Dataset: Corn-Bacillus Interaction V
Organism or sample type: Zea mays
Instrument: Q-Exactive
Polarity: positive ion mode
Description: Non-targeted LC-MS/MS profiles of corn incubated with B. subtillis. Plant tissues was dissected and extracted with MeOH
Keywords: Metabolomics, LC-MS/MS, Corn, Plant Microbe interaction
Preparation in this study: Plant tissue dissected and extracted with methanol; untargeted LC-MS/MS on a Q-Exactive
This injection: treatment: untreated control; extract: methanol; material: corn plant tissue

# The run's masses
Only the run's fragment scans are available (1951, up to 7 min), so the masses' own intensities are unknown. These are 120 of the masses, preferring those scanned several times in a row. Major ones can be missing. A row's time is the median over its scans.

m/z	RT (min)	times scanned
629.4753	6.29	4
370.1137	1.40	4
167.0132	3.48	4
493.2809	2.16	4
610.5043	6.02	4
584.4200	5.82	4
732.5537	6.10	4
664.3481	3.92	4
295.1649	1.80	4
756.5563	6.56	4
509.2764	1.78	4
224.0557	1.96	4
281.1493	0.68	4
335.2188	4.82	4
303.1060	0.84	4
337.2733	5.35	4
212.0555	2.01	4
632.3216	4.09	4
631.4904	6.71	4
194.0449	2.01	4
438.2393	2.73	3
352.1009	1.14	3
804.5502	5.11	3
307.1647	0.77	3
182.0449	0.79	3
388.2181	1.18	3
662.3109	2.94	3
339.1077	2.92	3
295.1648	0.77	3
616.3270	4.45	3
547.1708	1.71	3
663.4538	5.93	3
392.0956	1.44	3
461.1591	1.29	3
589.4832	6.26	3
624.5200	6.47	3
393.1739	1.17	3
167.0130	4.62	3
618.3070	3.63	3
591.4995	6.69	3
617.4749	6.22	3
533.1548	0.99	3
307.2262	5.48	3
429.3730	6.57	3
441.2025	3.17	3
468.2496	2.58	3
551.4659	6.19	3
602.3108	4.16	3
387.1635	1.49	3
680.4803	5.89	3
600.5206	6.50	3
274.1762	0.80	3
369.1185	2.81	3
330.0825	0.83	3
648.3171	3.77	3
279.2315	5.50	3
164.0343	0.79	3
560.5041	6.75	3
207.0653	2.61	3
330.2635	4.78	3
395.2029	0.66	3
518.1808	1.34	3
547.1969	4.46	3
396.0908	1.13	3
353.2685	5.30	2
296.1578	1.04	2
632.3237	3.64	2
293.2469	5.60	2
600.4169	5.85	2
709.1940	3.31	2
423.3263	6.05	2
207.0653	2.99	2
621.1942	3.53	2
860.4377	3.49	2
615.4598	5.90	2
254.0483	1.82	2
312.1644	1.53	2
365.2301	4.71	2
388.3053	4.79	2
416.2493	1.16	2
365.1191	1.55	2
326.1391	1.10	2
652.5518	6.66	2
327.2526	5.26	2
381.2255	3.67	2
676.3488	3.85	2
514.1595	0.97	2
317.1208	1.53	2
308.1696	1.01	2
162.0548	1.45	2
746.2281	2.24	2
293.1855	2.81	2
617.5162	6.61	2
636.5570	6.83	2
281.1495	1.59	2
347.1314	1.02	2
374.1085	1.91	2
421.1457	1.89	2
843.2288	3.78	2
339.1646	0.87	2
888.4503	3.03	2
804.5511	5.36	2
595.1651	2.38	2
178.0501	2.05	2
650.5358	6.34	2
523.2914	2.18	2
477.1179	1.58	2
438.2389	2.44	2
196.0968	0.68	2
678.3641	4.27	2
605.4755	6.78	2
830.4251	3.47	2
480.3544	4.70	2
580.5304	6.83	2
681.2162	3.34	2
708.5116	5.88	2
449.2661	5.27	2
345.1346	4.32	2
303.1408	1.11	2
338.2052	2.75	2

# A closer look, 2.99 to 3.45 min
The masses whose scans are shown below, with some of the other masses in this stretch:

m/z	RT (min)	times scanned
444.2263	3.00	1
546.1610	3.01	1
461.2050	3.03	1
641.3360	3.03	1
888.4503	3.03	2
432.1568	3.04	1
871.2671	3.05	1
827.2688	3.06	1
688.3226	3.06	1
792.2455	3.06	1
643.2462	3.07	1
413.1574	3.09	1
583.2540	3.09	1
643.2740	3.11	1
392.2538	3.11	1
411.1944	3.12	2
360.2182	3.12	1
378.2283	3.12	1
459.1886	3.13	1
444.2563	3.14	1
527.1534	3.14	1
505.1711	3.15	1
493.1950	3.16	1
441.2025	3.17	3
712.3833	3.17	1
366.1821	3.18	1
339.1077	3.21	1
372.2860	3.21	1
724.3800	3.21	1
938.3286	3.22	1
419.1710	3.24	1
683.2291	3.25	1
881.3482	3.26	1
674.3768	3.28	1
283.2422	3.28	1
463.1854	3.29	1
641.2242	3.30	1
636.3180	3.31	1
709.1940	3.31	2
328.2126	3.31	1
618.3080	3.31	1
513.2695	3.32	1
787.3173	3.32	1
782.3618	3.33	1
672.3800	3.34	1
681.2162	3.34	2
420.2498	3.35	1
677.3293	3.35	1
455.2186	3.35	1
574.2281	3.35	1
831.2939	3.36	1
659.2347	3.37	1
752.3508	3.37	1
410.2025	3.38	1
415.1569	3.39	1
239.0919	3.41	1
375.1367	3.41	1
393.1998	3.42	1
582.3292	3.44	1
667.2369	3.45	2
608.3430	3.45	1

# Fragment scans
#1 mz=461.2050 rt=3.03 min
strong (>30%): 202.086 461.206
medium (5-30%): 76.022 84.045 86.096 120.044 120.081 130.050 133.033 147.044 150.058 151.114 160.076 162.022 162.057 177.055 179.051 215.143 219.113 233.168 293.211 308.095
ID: Low-mass fragments fit 130.050 C5H8NO3+, 120.081 C8H10N+, 86.096 C5H12N+, 84.045 C4H6NO+. No confident formula. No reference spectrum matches.

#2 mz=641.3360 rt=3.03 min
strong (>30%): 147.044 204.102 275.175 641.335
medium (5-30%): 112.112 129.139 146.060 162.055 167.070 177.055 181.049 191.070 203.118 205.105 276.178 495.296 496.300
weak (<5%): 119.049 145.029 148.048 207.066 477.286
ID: Low-mass fragments fit 129.139 C7H17N2+, 112.112 C7H14N+. Candidate ion formulas, none certain: C34H49N4O6S+ 0.11; C30H49N4O11+ 0.10. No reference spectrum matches.

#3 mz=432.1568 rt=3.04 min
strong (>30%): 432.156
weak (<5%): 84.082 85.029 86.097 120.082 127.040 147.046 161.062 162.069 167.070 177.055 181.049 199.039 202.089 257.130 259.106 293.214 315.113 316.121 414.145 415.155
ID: Mass differences fit H2O to 414.145. Low-mass fragments fit 120.082 C8H10N+, 86.097 C5H12N+, 85.029 C4H5O2+, 84.082 C5H10N+. Candidate ion formulas, none certain: C21H23FN3O6+ 0.22. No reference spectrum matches.

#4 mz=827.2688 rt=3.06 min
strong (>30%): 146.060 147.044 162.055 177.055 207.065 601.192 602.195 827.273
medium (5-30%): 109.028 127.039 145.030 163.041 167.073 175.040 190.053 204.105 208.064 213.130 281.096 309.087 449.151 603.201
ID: No confident formula. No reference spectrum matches.

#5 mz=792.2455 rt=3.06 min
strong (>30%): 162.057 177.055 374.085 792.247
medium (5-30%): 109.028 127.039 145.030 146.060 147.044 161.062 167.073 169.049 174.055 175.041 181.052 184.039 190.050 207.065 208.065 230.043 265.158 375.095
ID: Low-mass fragments fit 127.039 C6H7O3+. No confident formula. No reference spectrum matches.

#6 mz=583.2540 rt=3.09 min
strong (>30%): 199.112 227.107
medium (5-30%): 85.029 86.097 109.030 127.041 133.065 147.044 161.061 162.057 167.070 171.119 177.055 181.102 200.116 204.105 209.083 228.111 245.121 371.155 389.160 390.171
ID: Low-mass fragments fit 86.097 C5H12N+, 85.029 C4H5O2+. No confident formula. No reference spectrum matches.

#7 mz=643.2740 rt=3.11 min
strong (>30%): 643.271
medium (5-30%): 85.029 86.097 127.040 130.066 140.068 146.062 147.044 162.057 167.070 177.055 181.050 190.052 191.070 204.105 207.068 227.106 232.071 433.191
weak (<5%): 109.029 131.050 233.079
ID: Low-mass fragments fit 130.066 C9H8N+, 109.029 C6H5O2+, 86.097 C5H12N+. No confident formula. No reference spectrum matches.

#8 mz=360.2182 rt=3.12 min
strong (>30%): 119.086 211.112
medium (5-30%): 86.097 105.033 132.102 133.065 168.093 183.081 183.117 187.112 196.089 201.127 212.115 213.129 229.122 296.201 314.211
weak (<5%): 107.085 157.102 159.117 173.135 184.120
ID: Ion formula probably C21H30NO4+.
Peak assignments:
- m/z 86.097 C5H12N+
- m/z 105.033 C7H5O+
- m/z 107.085 C8H11+
- m/z 119.086 C9H11+
- m/z 132.102 C6H14NO2+
- m/z 133.065 C9H9O+
- m/z 157.102 C12H13+
- m/z 159.117 C12H15+
- m/z 183.081 C13H11O+ (C8H19NO3 lost)
- m/z 183.117 C14H15+ (C7H15NO4 lost)
- m/z 187.112 C13H15O+ (C8H15NO3 lost)
- m/z 201.127 C14H17O+ (C7H13NO3 lost)
- m/z 211.112 C15H15O+ (C6H15NO3 lost)
- m/z 213.129 C15H17O+ (C6H13NO3 lost)
- m/z 229.122 C15H17O2+ (C6H13NO2 lost)
- m/z 296.201 C20H26NO+ (CH2O2 + H2O lost)
- m/z 314.211 C20H28NO2+ (CH2O2 lost)

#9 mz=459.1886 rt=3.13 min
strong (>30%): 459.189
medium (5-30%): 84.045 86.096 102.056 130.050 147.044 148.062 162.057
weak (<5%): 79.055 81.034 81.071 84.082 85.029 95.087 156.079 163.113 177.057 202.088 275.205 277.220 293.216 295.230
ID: Low-mass fragments fit 130.050 C5H8NO3+, 86.096 C5H12N+, 85.029 C4H5O2+, 84.082 C5H10N+, 84.045 C4H6NO+, 81.071 C6H9+, 81.034 C5H5O+, 79.055 C6H7+. No confident formula. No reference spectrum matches.

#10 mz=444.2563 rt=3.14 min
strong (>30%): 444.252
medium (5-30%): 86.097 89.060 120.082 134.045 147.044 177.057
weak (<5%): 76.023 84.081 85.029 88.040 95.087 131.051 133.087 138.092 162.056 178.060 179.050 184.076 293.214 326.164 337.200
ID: Low-mass fragments fit 138.092 C8H12NO+, 133.087 C6H13O3+, 89.060 C4H9O2+, 88.040 C3H6NO2+, 86.097 C5H12N+, 85.029 C4H5O2+, 84.081 C5H10N+. No confident formula. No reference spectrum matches.

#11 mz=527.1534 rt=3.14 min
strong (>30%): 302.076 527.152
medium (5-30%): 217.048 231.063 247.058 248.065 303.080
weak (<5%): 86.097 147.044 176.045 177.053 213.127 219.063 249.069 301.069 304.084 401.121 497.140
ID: Likely formula C25H28O11 ([M+Na]+, ion C25H28NaO11+).
Peak assignments:
- m/z 217.048 C10H10NaO4+
- m/z 219.063 C10H12NaO4+
- m/z 231.063 C11H12NaO4+
- m/z 247.058 C11H12NaO5+
- m/z 248.065 C11H13NaO5+•
- m/z 302.076 C14H15NaO6+•
- m/z 497.140 C24H26NaO10+ (CH2O lost)
- m/z 527.152 precursor

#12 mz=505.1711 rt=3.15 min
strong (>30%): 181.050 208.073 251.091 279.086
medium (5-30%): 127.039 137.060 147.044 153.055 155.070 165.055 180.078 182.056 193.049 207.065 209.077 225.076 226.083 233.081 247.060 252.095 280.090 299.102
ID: Appears at about the same time as scan 11, and the two masses fit one molecule, C25H28O11, as [M+Na]+ there and [M+H]+ here. So this ion is probably C25H29O11+.
Peak assignments:
- m/z 127.039 C6H7O3+
- m/z 137.060 C8H9O2+
- m/z 147.044 C9H7O2+
- m/z 153.055 C8H9O3+
- m/z 155.070 C8H11O3+
- m/z 165.055 C9H9O3+
- m/z 180.078 C10H12O3+•
- m/z 181.050 C9H9O4+
- m/z 193.049 C10H9O4+
- m/z 207.065 C11H11O4+
- m/z 208.073 C11H12O4+•
- m/z 225.076 C11H13O5+
- m/z 226.083 C11H14O5+•
- m/z 233.081 C13H13O4+
- m/z 247.060 C13H11O5+
- m/z 251.091 C13H15O5+
- m/z 279.086 C14H15O6+

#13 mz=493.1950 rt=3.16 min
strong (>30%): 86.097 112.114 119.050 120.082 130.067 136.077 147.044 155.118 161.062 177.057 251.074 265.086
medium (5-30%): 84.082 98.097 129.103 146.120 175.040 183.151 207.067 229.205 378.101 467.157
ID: Low-mass fragments fit 86.097 C5H12N+, 84.082 C5H10N+. No confident formula. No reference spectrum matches.

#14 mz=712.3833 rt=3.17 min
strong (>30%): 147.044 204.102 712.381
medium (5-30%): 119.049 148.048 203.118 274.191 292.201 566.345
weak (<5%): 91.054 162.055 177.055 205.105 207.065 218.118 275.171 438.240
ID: Candidate ion formulas, none certain: C35H58N3O10S+ 0.10. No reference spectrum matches.

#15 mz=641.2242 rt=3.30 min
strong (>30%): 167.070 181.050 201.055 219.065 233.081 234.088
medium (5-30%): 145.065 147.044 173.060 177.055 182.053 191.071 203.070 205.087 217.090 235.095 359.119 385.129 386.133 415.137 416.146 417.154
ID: Likely formula C33H36O13 ([M+H]+, ion C33H37O13+). Likely class: Furanoid lignans.
Peak assignments:
- m/z 145.065 C10H9O+
- m/z 147.044 C9H7O2+
- m/z 167.070 C9H11O3+
- m/z 173.060 C11H9O2+
- m/z 177.055 C10H9O3+
- m/z 181.050 C9H9O4+
- m/z 191.071 C11H11O3+
- m/z 201.055 C12H9O3+
- m/z 203.070 C12H11O3+
- m/z 205.087 C12H13O3+
- m/z 219.065 C12H11O4+
- m/z 233.081 C13H13O4+
- m/z 234.088 C13H14O4+•
- m/z 359.119 C12H23O12+
- m/z 385.129 C21H21O7+
- m/z 415.137 C22H23O8+
- m/z 416.146 C22H24O8+•
- m/z 417.154 C22H25O8+

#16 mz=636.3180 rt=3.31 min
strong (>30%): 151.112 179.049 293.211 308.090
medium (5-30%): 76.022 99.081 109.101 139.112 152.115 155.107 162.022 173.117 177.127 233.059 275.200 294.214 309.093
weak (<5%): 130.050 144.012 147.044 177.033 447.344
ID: Likely formula C28H49N3O11S ([M+H]+, ion C28H50N3O11S+).
Peak assignments:
- m/z 76.022 C2H6NS+
- m/z 99.081 C6H11O+
- m/z 109.101 C8H13+
- m/z 130.050 C5H8NO3+
- m/z 139.112 C9H15O+
- m/z 144.012 C5H6NO2S+
- m/z 151.112 C10H15O+
- m/z 155.107 C9H15O2+
- m/z 162.022 C5H8NO3S+
- m/z 173.117 C9H17O3+
- m/z 177.127 C12H17O+
- m/z 275.200 C18H27O2+
- m/z 293.211 C18H29O3+
- m/z 447.344 C23H47N2O6+ (C5H3NO5S lost)

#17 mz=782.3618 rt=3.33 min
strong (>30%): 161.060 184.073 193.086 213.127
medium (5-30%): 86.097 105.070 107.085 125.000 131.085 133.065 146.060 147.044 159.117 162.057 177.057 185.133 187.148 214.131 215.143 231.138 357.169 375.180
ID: Low-mass fragments fit 159.117 C12H15+, 131.085 C10H11+, 107.085 C8H11+, 105.070 C8H9+, 86.097 C5H12N+. No confident formula. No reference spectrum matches.

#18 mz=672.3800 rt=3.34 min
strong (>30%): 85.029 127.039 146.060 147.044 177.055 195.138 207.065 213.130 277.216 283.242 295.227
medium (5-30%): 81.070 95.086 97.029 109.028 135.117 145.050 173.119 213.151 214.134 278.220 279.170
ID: Ion formula probably C30H58NO15+.
Peak assignments:
- m/z 81.070 C6H9+
- m/z 85.029 C4H5O2+
- m/z 95.086 C7H11+
- m/z 97.029 C5H5O2+
- m/z 109.028 C6H5O2+
- m/z 127.039 C6H7O3+
- m/z 135.117 C10H15+
- m/z 145.050 C6H9O4+
- m/z 147.044 C9H7O2+
- m/z 177.055 C10H9O3+
- m/z 195.138 C12H19O2+
- m/z 207.065 C11H11O4+
- m/z 213.151 C15H19N+•
- m/z 277.216 C18H29O2+
- m/z 283.242 C21H31+
- m/z 295.227 C18H31O3+

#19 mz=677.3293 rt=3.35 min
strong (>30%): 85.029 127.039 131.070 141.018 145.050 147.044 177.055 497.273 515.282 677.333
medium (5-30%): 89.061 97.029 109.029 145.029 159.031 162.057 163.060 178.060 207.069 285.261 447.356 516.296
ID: Low-mass fragments fit 127.039 C6H7O3+, 109.029 C6H5O2+, 89.061 C4H9O2+, 85.029 C4H5O2+. No confident formula. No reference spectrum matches.

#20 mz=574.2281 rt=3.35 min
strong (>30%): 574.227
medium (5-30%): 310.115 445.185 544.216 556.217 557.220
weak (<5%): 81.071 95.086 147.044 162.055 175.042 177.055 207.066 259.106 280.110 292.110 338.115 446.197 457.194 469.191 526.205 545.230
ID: Likely formula C28H33N5O7 ([M+Na]+, ion C28H33N5NaO7+).
Peak assignments:
- m/z 81.071 C6H9+
- m/z 95.086 C7H11+
- m/z 147.044 C9H7O2+
- m/z 162.055 C9H8NO2+
- m/z 177.055 C10H9O3+
- m/z 259.106 C12H16N2NaO3+
- m/z 445.185 C23H26N4NaO4+ (C5H7NO3 lost)
- m/z 457.194 C22H30N2NaO7+ (C6H3N3 lost)
- m/z 469.191 C21H28N5NaO6+•
- m/z 526.205 C27H29N5NaO5+ (CH4O2 lost)
- m/z 544.216 C27H31N5NaO6+ (CH2O lost)
- m/z 556.217 C28H31N5NaO6+ (H2O lost)
- m/z 574.227 precursor
Possible structures for C28H33N5O7 [M+Na]+ (probability):
- 15% COC(=O)CNC(=O)C(Cc1ccccc1)NC(=O)C(Cc1c[nH]c2ccccc12)NC(=O)C(CO)NC(C)=O (in silico)
- 85% not listed

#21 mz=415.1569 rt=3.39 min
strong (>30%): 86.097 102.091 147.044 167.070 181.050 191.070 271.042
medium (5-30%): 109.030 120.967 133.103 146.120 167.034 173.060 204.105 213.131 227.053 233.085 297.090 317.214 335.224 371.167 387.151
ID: Mass differences fit CO2 to 371.167. Low-mass fragments fit 86.097 C5H12N+. No confident formula. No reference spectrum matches.

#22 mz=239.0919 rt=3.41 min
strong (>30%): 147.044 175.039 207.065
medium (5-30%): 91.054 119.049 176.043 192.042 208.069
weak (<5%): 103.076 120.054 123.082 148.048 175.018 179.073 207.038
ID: [M+H]+ of C12H14O5, probably Methyl sinapate, COC(=O)C=Cc1cc(OC)c(O)c(OC)c1. Likely class: Cinnamic acids and derivatives.
Peak assignments:
- m/z 91.054 C7H7+ benzyl/tropylium
- m/z 119.049 C8H7O+ (C4H8O4 lost)
- m/z 147.044 C9H7O2+ coumaroyl acylium
- m/z 175.039 C10H7O3+
- m/z 207.065 C11H11O4+ (CH4O lost)
Possible structures for C12H14O5 [M+H]+ (probability):
- 76% Methyl sinapate, COC(=O)C=Cc1cc(OC)c(O)c(OC)c1
- 7% methyl 5-hydroxy-4-methoxy-2-(1-methoxyethenyl)benzoate, C=C(OC)c1cc(OC)c(O)cc1C(=O)OC
- 17% not listed

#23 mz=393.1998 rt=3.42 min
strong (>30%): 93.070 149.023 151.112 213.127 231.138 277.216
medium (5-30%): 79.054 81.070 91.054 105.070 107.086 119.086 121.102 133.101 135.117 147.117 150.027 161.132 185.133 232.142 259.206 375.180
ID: Low-mass fragments fit 161.132 C12H17+, 147.117 C11H15+, 135.117 C10H15+, 133.101 C10H13+, 119.086 C9H11+, 107.086 C8H11+, 105.070 C8H9+, 93.070 C7H9+, 91.054 C7H7+, 81.070 C6H9+, 79.054 C6H7+. No confident formula. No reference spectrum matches.

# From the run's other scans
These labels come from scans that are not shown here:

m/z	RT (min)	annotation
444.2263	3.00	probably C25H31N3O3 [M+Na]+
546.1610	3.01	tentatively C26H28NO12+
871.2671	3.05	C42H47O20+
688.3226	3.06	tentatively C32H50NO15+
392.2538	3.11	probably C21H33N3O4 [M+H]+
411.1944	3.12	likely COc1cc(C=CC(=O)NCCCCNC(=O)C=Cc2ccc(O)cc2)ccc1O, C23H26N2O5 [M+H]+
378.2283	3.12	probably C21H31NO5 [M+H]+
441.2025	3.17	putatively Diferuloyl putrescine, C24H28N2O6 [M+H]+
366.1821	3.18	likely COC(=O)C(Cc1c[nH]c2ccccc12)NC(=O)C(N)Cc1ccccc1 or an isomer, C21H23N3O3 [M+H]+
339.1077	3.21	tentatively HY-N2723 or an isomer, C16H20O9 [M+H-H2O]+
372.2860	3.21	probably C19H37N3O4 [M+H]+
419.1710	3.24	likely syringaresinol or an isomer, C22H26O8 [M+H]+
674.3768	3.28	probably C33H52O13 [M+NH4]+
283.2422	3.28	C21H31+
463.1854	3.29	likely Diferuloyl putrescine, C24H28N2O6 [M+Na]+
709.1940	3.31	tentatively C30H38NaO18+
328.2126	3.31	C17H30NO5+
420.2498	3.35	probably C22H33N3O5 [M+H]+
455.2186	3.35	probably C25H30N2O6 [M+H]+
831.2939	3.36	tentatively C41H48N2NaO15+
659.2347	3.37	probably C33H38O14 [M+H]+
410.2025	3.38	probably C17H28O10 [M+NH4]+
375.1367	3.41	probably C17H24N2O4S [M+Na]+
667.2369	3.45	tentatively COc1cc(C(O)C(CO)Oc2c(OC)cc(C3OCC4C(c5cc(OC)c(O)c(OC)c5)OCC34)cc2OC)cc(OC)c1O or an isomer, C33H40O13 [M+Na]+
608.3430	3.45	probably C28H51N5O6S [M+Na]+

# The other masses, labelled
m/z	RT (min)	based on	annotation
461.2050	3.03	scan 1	unknown
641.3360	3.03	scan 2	unknown
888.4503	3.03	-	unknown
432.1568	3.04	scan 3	unknown
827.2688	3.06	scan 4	unknown
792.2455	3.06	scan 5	unknown
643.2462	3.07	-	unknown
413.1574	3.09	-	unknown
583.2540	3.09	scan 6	unknown
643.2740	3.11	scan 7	unknown
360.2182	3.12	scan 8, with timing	probably [M+H-H2O]+ of the molecule that gives 378.2283 (C21H31NO5)
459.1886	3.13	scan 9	unknown
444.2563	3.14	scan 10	unknown
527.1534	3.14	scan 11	probably C25H28O11 [M+Na]+
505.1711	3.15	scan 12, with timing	probably [M+H]+ of the molecule that gives 527.1534 (C25H28O11)
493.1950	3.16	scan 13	unknown
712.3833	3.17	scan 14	unknown
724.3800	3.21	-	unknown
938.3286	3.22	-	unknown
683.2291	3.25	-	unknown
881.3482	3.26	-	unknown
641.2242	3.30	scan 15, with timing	probably [M+H-H2O]+ of the molecule that gives 659.2347 (C33H38O14)
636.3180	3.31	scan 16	probably C28H49N3O11S [M+H]+
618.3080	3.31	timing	probably [M+H-H2O]+ of the molecule that gives 636.3180 (C28H49N3O11S)
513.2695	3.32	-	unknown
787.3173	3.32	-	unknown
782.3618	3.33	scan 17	unknown
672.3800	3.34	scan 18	tentatively C30H58NO15+
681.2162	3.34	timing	probably [M+Na]+ of the molecule that gives 659.2347 (C33H38O14)
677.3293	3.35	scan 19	unknown
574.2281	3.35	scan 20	probably C28H33N5O7 [M+Na]+
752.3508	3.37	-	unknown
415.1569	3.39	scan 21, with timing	probably [M+Na]+ of the molecule that gives 410.2025 (C17H28O10)
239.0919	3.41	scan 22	likely Methyl sinapate, C12H14O5 [M+H]+
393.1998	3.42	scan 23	unknown
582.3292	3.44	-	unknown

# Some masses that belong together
- At 3.12 min, 2 masses probably come from one molecule, C21H31NO5: 378.2283 [M+H]+ and 360.2182 [M+H-H2O]+.
- At 3.14 min, 2 masses probably come from one molecule, C25H28O11: 527.1534 [M+Na]+ and 505.1711 [M+H]+.
- At 3.31 min, 2 masses probably come from one molecule, C28H49N3O11S: 636.3180 [M+H]+ and 618.3080 [M+H-H2O]+.
- At 3.37 min, 3 masses probably come from one molecule, C33H38O14: 659.2347 [M+H]+, 681.2162 [M+Na]+ and 641.2242 [M+H-H2O]+.
- At 3.38 min, 2 masses probably come from one molecule, C17H28O10: 410.2025 [M+NH4]+ and 415.1569 [M+Na]+.